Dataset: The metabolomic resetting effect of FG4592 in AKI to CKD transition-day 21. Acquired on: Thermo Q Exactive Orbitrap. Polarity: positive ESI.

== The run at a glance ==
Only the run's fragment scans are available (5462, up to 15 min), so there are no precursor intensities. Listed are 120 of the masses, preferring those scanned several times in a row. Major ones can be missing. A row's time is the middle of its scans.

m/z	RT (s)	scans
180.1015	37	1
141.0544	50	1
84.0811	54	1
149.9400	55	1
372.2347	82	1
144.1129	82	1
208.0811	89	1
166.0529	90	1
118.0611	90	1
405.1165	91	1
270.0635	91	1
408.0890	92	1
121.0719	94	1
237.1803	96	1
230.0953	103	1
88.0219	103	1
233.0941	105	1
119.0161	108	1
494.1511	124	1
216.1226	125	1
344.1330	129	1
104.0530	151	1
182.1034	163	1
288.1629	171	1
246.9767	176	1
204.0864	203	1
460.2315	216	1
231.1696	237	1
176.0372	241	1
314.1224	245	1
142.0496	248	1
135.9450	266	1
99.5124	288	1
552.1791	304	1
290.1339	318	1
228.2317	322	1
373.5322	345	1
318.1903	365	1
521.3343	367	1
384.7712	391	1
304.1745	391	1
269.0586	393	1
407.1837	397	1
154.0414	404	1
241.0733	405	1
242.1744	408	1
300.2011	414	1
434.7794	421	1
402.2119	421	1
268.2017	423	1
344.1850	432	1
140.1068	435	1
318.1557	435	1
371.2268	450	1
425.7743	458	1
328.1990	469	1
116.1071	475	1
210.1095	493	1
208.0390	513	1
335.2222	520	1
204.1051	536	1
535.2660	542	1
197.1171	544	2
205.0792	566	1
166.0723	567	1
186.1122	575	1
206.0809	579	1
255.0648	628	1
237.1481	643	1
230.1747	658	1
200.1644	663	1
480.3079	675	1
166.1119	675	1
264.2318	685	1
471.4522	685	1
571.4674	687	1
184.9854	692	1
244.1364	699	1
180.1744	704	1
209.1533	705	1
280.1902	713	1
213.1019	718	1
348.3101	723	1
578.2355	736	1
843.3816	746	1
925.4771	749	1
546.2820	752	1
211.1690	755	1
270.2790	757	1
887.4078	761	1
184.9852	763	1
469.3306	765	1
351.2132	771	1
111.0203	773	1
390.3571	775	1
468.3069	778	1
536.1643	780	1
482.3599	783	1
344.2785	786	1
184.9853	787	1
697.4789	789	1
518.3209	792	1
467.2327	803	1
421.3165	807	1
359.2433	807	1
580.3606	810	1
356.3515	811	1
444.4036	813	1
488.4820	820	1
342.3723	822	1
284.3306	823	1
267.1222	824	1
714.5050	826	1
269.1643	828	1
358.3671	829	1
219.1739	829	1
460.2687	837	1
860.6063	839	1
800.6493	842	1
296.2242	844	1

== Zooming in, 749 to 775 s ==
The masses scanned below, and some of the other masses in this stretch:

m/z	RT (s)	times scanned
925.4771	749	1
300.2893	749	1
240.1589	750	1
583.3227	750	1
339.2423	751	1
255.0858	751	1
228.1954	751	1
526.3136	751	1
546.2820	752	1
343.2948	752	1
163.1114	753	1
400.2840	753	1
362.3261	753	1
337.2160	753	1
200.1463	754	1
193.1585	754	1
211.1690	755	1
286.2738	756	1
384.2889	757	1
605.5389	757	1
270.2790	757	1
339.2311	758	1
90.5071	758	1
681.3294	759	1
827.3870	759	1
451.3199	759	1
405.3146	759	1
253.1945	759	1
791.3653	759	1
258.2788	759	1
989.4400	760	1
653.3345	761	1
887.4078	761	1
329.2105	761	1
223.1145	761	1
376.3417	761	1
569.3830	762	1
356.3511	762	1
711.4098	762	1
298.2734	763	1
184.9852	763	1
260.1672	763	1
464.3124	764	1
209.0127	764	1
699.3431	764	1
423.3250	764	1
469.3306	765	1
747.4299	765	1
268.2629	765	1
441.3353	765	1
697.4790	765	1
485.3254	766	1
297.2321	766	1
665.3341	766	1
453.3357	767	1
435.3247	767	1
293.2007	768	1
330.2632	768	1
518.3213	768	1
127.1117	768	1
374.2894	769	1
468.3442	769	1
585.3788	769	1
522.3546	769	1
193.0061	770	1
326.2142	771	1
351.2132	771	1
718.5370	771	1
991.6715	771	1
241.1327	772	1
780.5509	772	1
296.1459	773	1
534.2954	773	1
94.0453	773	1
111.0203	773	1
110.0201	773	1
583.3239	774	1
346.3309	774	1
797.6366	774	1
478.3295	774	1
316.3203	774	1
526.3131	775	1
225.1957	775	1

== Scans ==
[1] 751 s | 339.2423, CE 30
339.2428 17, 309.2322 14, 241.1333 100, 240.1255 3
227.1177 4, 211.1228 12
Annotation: The ion is C22H31N2O+. Confidence 0.98.
Peaks: 339.2428 C22H31N2O+ precursor | 309.2322 C21H29N2+ loss of CH2O | 241.1333 C15H17N2O+ loss of C7H14 | 211.1228 C14H15N2+

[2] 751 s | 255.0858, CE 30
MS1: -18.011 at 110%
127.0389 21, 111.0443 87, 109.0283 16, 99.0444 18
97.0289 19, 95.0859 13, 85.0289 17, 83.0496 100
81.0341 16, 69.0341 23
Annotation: The ion is C12H15O6+. Confidence 0.96.
Peaks: 127.0389 C6H7O3+ | 111.0443 C6H7O2+ | 109.0283 C6H5O2+ | 99.0444 C5H7O2+ | 97.0289 C5H5O2+ | 95.0859 C7H11+ | 85.0289 C4H5O2+ | 83.0496 C5H7O+ | 81.0341 C5H5O+ | 69.0341 C4H5O+

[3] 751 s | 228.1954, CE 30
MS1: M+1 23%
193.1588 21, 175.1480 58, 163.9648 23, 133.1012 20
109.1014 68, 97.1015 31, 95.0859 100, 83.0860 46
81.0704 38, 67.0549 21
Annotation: The ion is C13H26NO2+. Confidence 1.00. Class: Fatty Acyls.
Peaks: 193.1588 C13H21O+ loss of H2O + NH3 | 175.1480 C13H19+ loss of 2 H2O + NH3 | 133.1012 C10H13+ | 109.1014 C8H13+ | 97.1015 C7H13+ | 95.0859 C7H11+ | 83.0860 C6H11+ | 81.0704 C6H9+ | 67.0549 C5H7+

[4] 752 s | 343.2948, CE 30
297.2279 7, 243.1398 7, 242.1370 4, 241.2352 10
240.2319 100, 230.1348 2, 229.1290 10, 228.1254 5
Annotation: The ion is C19H39N2O3+. Confidence 0.99. Class: Carboxylic acids and derivatives.
Peaks: 240.2319 C15H30NO+

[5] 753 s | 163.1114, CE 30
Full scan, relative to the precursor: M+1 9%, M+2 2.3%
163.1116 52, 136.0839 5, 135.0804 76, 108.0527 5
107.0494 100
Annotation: The ion is C11H15O+. Confidence 1.00.
Chance of each structure for C11H16O2 [M+H-H2O]+: 1-(4-ethoxyphenyl)propan-1-ol, CCOc1ccc(C(O)CC)cc1 (0.18) | none of these (0.82)
Peaks: 163.1116 C11H15O+ precursor | 135.0804 C9H11O+ loss of C2H4 | 107.0494 C7H7O+ loss of C4H8

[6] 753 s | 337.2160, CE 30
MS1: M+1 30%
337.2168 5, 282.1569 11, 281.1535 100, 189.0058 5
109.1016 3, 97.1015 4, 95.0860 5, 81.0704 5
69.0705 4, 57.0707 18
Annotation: The ion is C23H29O2+. Confidence 0.98.
Peaks: 337.2168 C23H29O2+ precursor | 281.1535 C19H21O2+ loss of C4H8 | 95.0860 C7H11+ | 81.0704 C6H9+ | 69.0705 C5H9+ | 57.0707 C4H9+

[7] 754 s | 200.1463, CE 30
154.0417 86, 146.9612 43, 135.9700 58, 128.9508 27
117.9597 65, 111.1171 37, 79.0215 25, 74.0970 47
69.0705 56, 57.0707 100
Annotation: By mass alone: 111.1171 C8H15+, 74.0970 C4H12N+. The spectrum may be mixed.

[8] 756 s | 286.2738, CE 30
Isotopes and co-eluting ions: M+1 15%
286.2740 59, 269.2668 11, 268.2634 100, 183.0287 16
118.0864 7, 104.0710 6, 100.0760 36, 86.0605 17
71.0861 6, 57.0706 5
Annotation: Ion C17H36NO2+, likely [M+H]+ of C17H35NO2; structure open. Confidence 0.88.
Peaks: 286.2740 C17H36NO2+ precursor | 268.2634 C17H34NO+ loss of H2O | 118.0864 C5H12NO2+ | 104.0710 C4H10NO2+ | 100.0760 C5H10NO+ | 86.0605 C4H8NO+ | 71.0861 C5H11+ | 57.0706 C4H9+

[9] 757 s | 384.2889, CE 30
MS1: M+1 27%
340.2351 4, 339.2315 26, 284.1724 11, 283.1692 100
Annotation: The ion is C25H38NO2+. Confidence 0.97. Class: Benzene and substituted derivatives.
Peaks: 339.2315 C23H31O2+ loss of C2H7N | 283.1692 C19H23O2+

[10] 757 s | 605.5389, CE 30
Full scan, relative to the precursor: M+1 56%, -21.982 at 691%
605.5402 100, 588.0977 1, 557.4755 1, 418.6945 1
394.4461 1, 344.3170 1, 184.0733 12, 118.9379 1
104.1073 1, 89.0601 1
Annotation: By mass alone: 104.1073 C5H14NO+, 89.0601 C4H9O2+.

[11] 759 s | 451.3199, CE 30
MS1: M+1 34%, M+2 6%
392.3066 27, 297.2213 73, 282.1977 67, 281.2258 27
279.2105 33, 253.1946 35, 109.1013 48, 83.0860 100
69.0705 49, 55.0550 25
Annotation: The ion is C30H43O3+. Confidence 0.97.
Peaks: 297.2213 C21H29O+ | 282.1977 C20H26O+• | 281.2258 C21H29+ | 279.2105 C21H27+ | 253.1946 C19H25+ | 109.1013 C8H13+ | 83.0860 C6H11+ | 69.0705 C5H9+ | 55.0550 C4H7+

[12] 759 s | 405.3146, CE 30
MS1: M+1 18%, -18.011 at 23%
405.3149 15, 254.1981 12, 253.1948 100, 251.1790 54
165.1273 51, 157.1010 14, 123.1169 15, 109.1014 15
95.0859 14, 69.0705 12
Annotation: Tentative composition C29H41O+. Confidence 0.59.
Peaks: 405.3149 C29H41O+ precursor | 253.1948 C19H25+ | 251.1790 C19H23+ | 165.1273 C11H17O+ | 157.1010 C12H13+ | 123.1169 C9H15+ | 109.1014 C8H13+ | 95.0859 C7H11+ | 69.0705 C5H9+

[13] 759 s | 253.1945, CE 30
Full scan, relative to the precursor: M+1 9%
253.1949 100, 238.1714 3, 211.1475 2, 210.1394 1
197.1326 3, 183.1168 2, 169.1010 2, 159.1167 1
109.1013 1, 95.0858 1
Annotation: The ion is C19H25+. Confidence 0.98.
Peaks: 253.1949 C19H25+ precursor | 238.1714 C18H22+• | 211.1475 C16H19+ loss of C3H6 | 197.1326 C15H17+ loss of C4H8 | 183.1168 C14H15+ loss of C5H10 | 169.1010 C13H13+ loss of C6H12 | 159.1167 C12H15+ loss of C7H10 | 109.1013 C8H13+ | 95.0858 C7H11+

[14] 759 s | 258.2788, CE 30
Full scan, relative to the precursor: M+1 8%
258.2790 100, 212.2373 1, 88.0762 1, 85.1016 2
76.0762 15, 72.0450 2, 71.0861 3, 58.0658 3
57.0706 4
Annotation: The ion is C16H36NO+. Confidence 1.00.
Peaks: 258.2790 C16H36NO+ precursor | 212.2373 C14H30N+ loss of C2H6O | 88.0762 C4H10NO+ | 85.1016 C6H13+ | 76.0762 C3H10NO+ | 71.0861 C5H11+ | 58.0658 C3H8N+ | 57.0706 C4H9+

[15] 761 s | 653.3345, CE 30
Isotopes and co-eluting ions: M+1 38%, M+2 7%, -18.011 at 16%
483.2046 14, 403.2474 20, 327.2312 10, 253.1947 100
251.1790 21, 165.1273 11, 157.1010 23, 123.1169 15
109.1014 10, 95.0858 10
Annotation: Formula only (level 4): C33H42F2N8O4, [M+H]+.
Peaks: 483.2046 C23H26FN7O4+• | 403.2474 C17H32FN6O4+ | 165.1273 C11H17O+ | 123.1169 C9H15+ | 109.1014 C8H13+ | 95.0858 C7H11+

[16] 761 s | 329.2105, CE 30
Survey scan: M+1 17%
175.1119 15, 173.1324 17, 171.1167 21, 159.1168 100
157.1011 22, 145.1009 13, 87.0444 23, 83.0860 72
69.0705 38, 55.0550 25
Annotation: The ion is C21H29O3+. Confidence 0.97.
Peaks: 175.1119 C12H15O+ | 173.1324 C13H17+ | 171.1167 C13H15+ | 159.1168 C12H15+ | 157.1011 C12H13+ | 145.1009 C11H13+ | 87.0444 C4H7O2+ | 83.0860 C6H11+ | 69.0705 C5H9+ | 55.0550 C4H7+

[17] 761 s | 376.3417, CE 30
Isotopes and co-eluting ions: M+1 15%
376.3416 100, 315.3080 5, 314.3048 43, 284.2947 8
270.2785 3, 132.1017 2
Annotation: The ion is C21H46NO4+. Confidence 0.99.
Peaks: 376.3416 C21H46NO4+ precursor | 314.3048 C19H40NO2+ loss of C2H6O2 | 284.2947 C18H38NO+ loss of C3H8O3

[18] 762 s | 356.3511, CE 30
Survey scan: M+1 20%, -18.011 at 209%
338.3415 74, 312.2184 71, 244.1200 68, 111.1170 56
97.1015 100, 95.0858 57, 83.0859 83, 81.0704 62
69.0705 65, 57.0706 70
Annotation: Tentative composition C22H46NO2+. Confidence 0.89.
Peaks: 338.3415 C22H44NO+ loss of H2O | 111.1170 C8H15+ | 97.1015 C7H13+ | 95.0858 C7H11+ | 83.0859 C6H11+ | 81.0704 C6H9+ | 69.0705 C5H9+ | 57.0706 C4H9+

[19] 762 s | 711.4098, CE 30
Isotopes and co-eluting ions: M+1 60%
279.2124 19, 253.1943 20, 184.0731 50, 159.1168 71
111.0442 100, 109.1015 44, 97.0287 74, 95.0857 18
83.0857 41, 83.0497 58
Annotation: By mass alone: 159.1168 C12H15+, 111.0442 C6H7O2+, 109.1015 C8H13+, 97.0287 C5H5O2+, 95.0857 C7H11+, 83.0857 C6H11+, 83.0497 C5H7O+.

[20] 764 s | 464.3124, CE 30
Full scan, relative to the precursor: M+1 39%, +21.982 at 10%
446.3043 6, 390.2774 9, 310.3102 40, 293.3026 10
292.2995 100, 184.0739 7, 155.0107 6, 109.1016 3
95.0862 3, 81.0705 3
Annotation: Ion C23H47NO6P+, likely [M+H]+ of C23H46NO6P; structure open. Confidence 0.96. Class: Glycerophospholipids.
Chance of each structure for C23H46NO6P [M+H]+: CCCCCC=CCC=CCCCCCCCCNCCOP(=O)(O)OCC(O)CO (in silico) (0.13) | none of these (0.87)
Peaks: 446.3043 C23H45NO5P+ loss of H2O | 390.2774 C20H41NO4P+ loss of C3H6O2 | 310.3102 C20H40NO+ | 292.2995 C20H38N+ | 184.0739 C5H15NO4P+ | 155.0107 C3H8O5P+

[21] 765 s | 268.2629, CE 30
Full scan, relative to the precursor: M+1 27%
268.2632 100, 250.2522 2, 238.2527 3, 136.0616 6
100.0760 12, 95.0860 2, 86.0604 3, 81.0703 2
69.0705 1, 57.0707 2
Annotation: The ion is C17H34NO+. Confidence 0.95.
Peaks: 268.2632 C17H34NO+ precursor | 238.2527 C16H32N+ loss of CH2O | 100.0760 C5H10NO+ | 95.0860 C7H11+ | 86.0604 C4H8NO+ | 81.0703 C6H9+ | 69.0705 C5H9+ | 57.0707 C4H9+

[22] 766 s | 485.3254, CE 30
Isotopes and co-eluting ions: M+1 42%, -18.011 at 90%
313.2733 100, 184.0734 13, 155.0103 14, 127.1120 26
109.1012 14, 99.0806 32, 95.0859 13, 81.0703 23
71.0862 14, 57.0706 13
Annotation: Tentative composition C30H45O5+. The call may need more than this one scan. Confidence 0.84.
Peaks: 313.2733 C19H37O3+ | 127.1120 C8H15O+ | 109.1012 C8H13+ | 99.0806 C6H11O+ | 95.0859 C7H11+ | 81.0703 C6H9+ | 71.0862 C5H11+ | 57.0706 C4H9+

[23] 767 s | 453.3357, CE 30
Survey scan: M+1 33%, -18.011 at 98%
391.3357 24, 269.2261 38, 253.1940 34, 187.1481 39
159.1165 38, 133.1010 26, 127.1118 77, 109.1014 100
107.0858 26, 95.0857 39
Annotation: The ion is C30H45O3+. Confidence 1.00.
Peaks: 391.3357 C29H43+ loss of CH2O3 | 269.2261 C20H29+ | 187.1481 C14H19+ | 159.1165 C12H15+ | 133.1010 C10H13+ | 127.1118 C8H15O+ | 109.1014 C8H13+ | 107.0858 C8H11+ | 95.0857 C7H11+

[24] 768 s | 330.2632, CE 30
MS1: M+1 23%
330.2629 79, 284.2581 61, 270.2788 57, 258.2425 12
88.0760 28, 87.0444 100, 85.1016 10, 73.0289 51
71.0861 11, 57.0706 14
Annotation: Ion C18H36NO4+, likely [M+H]+ of C18H35NO4; structure open. Confidence 0.81.
Peaks: 330.2629 C18H36NO4+ precursor | 284.2581 C17H34NO2+ loss of CH2O2 | 258.2425 C15H32NO2+ loss of C3H4O2 | 88.0760 C4H10NO+ | 87.0444 C4H7O2+ | 85.1016 C6H13+ | 73.0289 C3H5O2+ | 71.0861 C5H11+ | 57.0706 C4H9+

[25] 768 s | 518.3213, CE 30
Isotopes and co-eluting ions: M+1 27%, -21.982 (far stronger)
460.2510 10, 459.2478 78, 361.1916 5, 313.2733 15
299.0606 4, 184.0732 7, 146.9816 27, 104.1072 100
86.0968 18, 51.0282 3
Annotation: C24H50NO7P, seen as [M+Na]+: LPC 16:0. Class: lysophosphatidylcholine.
Peaks: 459.2478 C21H41NaO7P+ loss of C3H9N | 313.2733 C19H37O3+ | 146.9816 C2H5NaO4P+ | 104.1072 C5H14NO+ | 86.0968 C5H12N+

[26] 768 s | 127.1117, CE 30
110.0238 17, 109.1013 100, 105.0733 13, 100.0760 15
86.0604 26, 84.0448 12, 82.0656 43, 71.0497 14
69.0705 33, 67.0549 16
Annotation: The ion is C8H15O+. Possibly formed in the source. Confidence 0.97.
Peaks: 109.1013 C8H13+ loss of H2O | 71.0497 C4H7O+ loss of C4H8 | 69.0705 C5H9+ loss of C3H6O | 67.0549 C5H7+ loss of C3H8O

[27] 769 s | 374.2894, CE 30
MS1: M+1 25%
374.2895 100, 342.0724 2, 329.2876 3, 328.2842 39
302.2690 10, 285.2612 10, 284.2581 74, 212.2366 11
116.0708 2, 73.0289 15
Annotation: Tentative composition C20H40NO5+. Confidence 0.74.
Peaks: 374.2895 C20H40NO5+ precursor | 328.2842 C19H38NO3+ loss of CH2O2 | 302.2690 C17H36NO3+ loss of C3H4O2 | 284.2581 C17H34NO2+ loss of C3H6O3 | 212.2366 C14H30N+ | 73.0289 C3H5O2+

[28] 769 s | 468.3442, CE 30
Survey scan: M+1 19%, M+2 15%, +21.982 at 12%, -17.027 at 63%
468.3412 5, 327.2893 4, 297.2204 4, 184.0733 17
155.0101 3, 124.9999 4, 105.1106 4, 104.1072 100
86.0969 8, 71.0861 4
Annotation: Probably LPC O-15:0, C23H50NO6P, as [M+H]+. Confidence 0.82.
Peaks: 468.3412 C23H51NO6P+ precursor | 327.2893 C20H39O3+ | 184.0733 C5H15NO4P+ | 124.9999 C2H6O4P+ | 104.1072 C5H14NO+ | 86.0969 C5H12N+

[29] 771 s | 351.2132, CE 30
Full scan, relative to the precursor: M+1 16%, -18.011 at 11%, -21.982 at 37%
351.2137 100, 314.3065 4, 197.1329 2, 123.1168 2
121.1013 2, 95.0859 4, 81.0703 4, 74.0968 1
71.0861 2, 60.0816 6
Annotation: By mass alone: 123.1168 C9H15+, 121.1013 C9H13+, 95.0859 C7H11+, 81.0703 C6H9+, 74.0968 C4H12N+, 71.0861 C5H11+.

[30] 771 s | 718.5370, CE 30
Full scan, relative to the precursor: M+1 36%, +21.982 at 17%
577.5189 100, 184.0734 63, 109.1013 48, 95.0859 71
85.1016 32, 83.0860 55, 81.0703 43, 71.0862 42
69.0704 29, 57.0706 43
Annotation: The ion is C39H77NO8P+. Confidence 1.00. Class: Glycerophospholipids.
Peaks: 577.5189 C37H69O4+ | 184.0734 C5H15NO4P+ | 109.1013 C8H13+ | 95.0859 C7H11+ | 85.1016 C6H13+ | 83.0860 C6H11+ | 81.0703 C6H9+ | 71.0862 C5H11+ | 69.0704 C5H9+ | 57.0706 C4H9+

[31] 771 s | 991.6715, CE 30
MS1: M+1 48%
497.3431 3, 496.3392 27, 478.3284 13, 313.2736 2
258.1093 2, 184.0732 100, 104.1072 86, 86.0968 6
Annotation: Appears at about the same time as scan 25, and the two masses fit one molecule, C24H50NO7P, as [M+Na]+ there and [2M+H]+ here. So this ion is probably C48H101N2O14P2+.
Peaks: 478.3284 C24H49NO6P+ | 184.0732 C5H15NO4P+ | 104.1072 C5H14NO+ | 86.0968 C5H12N+

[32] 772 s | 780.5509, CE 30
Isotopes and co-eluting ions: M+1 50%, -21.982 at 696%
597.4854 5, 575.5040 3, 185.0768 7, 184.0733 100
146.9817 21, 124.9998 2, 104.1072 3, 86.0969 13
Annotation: The ion is C42H80NNaO8P+. Confidence 0.93. Class: Glycerophospholipids. This ion alone may not settle the call.
Peaks: 146.9817 C2H5NaO4P+ | 86.0969 C5H12N+

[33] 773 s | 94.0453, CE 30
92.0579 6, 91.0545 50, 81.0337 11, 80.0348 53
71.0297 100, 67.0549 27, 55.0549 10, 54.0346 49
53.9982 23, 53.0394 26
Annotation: No annotation.

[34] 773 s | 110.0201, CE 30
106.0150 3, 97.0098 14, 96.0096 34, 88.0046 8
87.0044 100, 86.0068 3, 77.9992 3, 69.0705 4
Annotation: Likely inorganic or metal-containing ion. Confidence 0.92.

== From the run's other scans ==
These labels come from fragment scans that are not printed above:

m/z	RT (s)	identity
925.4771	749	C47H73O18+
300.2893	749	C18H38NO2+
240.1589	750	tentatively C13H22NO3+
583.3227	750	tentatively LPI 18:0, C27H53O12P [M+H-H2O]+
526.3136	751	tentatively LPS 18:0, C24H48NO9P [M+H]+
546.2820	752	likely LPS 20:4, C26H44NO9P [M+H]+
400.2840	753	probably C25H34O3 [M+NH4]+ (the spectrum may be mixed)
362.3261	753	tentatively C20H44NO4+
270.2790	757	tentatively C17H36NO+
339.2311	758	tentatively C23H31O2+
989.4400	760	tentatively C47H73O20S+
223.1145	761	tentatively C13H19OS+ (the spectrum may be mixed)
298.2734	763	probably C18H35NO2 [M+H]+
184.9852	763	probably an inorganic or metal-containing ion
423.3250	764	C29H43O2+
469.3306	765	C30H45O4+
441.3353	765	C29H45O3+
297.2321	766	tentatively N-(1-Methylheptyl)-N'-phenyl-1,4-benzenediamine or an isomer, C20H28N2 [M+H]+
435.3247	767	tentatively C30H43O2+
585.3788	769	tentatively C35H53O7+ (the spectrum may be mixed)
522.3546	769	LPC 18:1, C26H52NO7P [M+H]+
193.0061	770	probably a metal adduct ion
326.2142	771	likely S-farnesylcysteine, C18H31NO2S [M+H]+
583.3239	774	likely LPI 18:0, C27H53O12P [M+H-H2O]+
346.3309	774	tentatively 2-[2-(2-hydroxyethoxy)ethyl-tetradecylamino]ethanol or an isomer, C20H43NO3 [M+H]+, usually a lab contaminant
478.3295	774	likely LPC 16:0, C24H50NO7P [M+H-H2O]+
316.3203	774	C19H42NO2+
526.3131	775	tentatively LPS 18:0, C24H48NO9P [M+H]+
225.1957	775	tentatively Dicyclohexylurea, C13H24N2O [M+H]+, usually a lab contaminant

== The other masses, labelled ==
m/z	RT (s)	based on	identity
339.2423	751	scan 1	C22H31N2O+
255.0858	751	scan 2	C12H15O6+
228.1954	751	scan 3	C13H26NO2+
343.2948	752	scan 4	C19H39N2O3+
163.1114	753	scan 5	C11H15O+
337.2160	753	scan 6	C23H29O2+
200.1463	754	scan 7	not assigned
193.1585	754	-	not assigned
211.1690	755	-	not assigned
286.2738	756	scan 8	probably C17H35NO2 [M+H]+
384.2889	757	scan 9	C25H38NO2+
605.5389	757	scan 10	not assigned
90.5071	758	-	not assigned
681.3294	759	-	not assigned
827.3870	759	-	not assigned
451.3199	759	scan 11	C30H43O3+
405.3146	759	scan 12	tentatively C29H41O+
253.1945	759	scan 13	C19H25+
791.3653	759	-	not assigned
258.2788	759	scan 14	C16H36NO+
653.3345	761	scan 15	probably C33H42F2N8O4 [M+H]+
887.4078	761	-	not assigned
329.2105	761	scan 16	C21H29O3+
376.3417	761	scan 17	C21H46NO4+
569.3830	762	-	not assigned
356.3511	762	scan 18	tentatively C22H46NO2+
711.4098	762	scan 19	not assigned
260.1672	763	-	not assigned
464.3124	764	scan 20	probably C23H46NO6P [M+H]+
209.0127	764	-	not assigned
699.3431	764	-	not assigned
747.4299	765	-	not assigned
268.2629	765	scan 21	C17H34NO+
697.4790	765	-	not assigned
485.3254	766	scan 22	tentatively C30H45O5+
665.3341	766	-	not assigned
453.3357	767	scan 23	C30H45O3+
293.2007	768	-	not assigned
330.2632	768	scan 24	probably C18H35NO4 [M+H]+
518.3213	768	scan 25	putatively LPC 16:0, C24H50NO7P [M+Na]+
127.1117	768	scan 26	C8H15O+
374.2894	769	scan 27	tentatively C20H40NO5+
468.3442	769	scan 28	likely LPC O-15:0, C23H50NO6P [M+H]+
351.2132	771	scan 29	not assigned
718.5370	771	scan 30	C39H77NO8P+
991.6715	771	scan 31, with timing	probably [2M+H]+ of the molecule that gives 518.3213 (putatively LPC 16:0)
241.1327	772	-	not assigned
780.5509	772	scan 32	probably C42H80NNaO8P+
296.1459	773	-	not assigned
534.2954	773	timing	probably [M+K]+ of the molecule that gives 518.3213 (putatively LPC 16:0)
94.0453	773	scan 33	not assigned
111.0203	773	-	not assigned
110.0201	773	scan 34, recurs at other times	probably an inorganic or metal-containing ion (perhaps background, or a peak's tail)
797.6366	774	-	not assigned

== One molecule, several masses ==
- At 768 s, 3 masses probably come from one molecule, putatively LPC 16:0 (C24H50NO7P): 518.3213 [M+Na]+, 534.2954 [M+K]+ and 991.6715 [2M+H]+.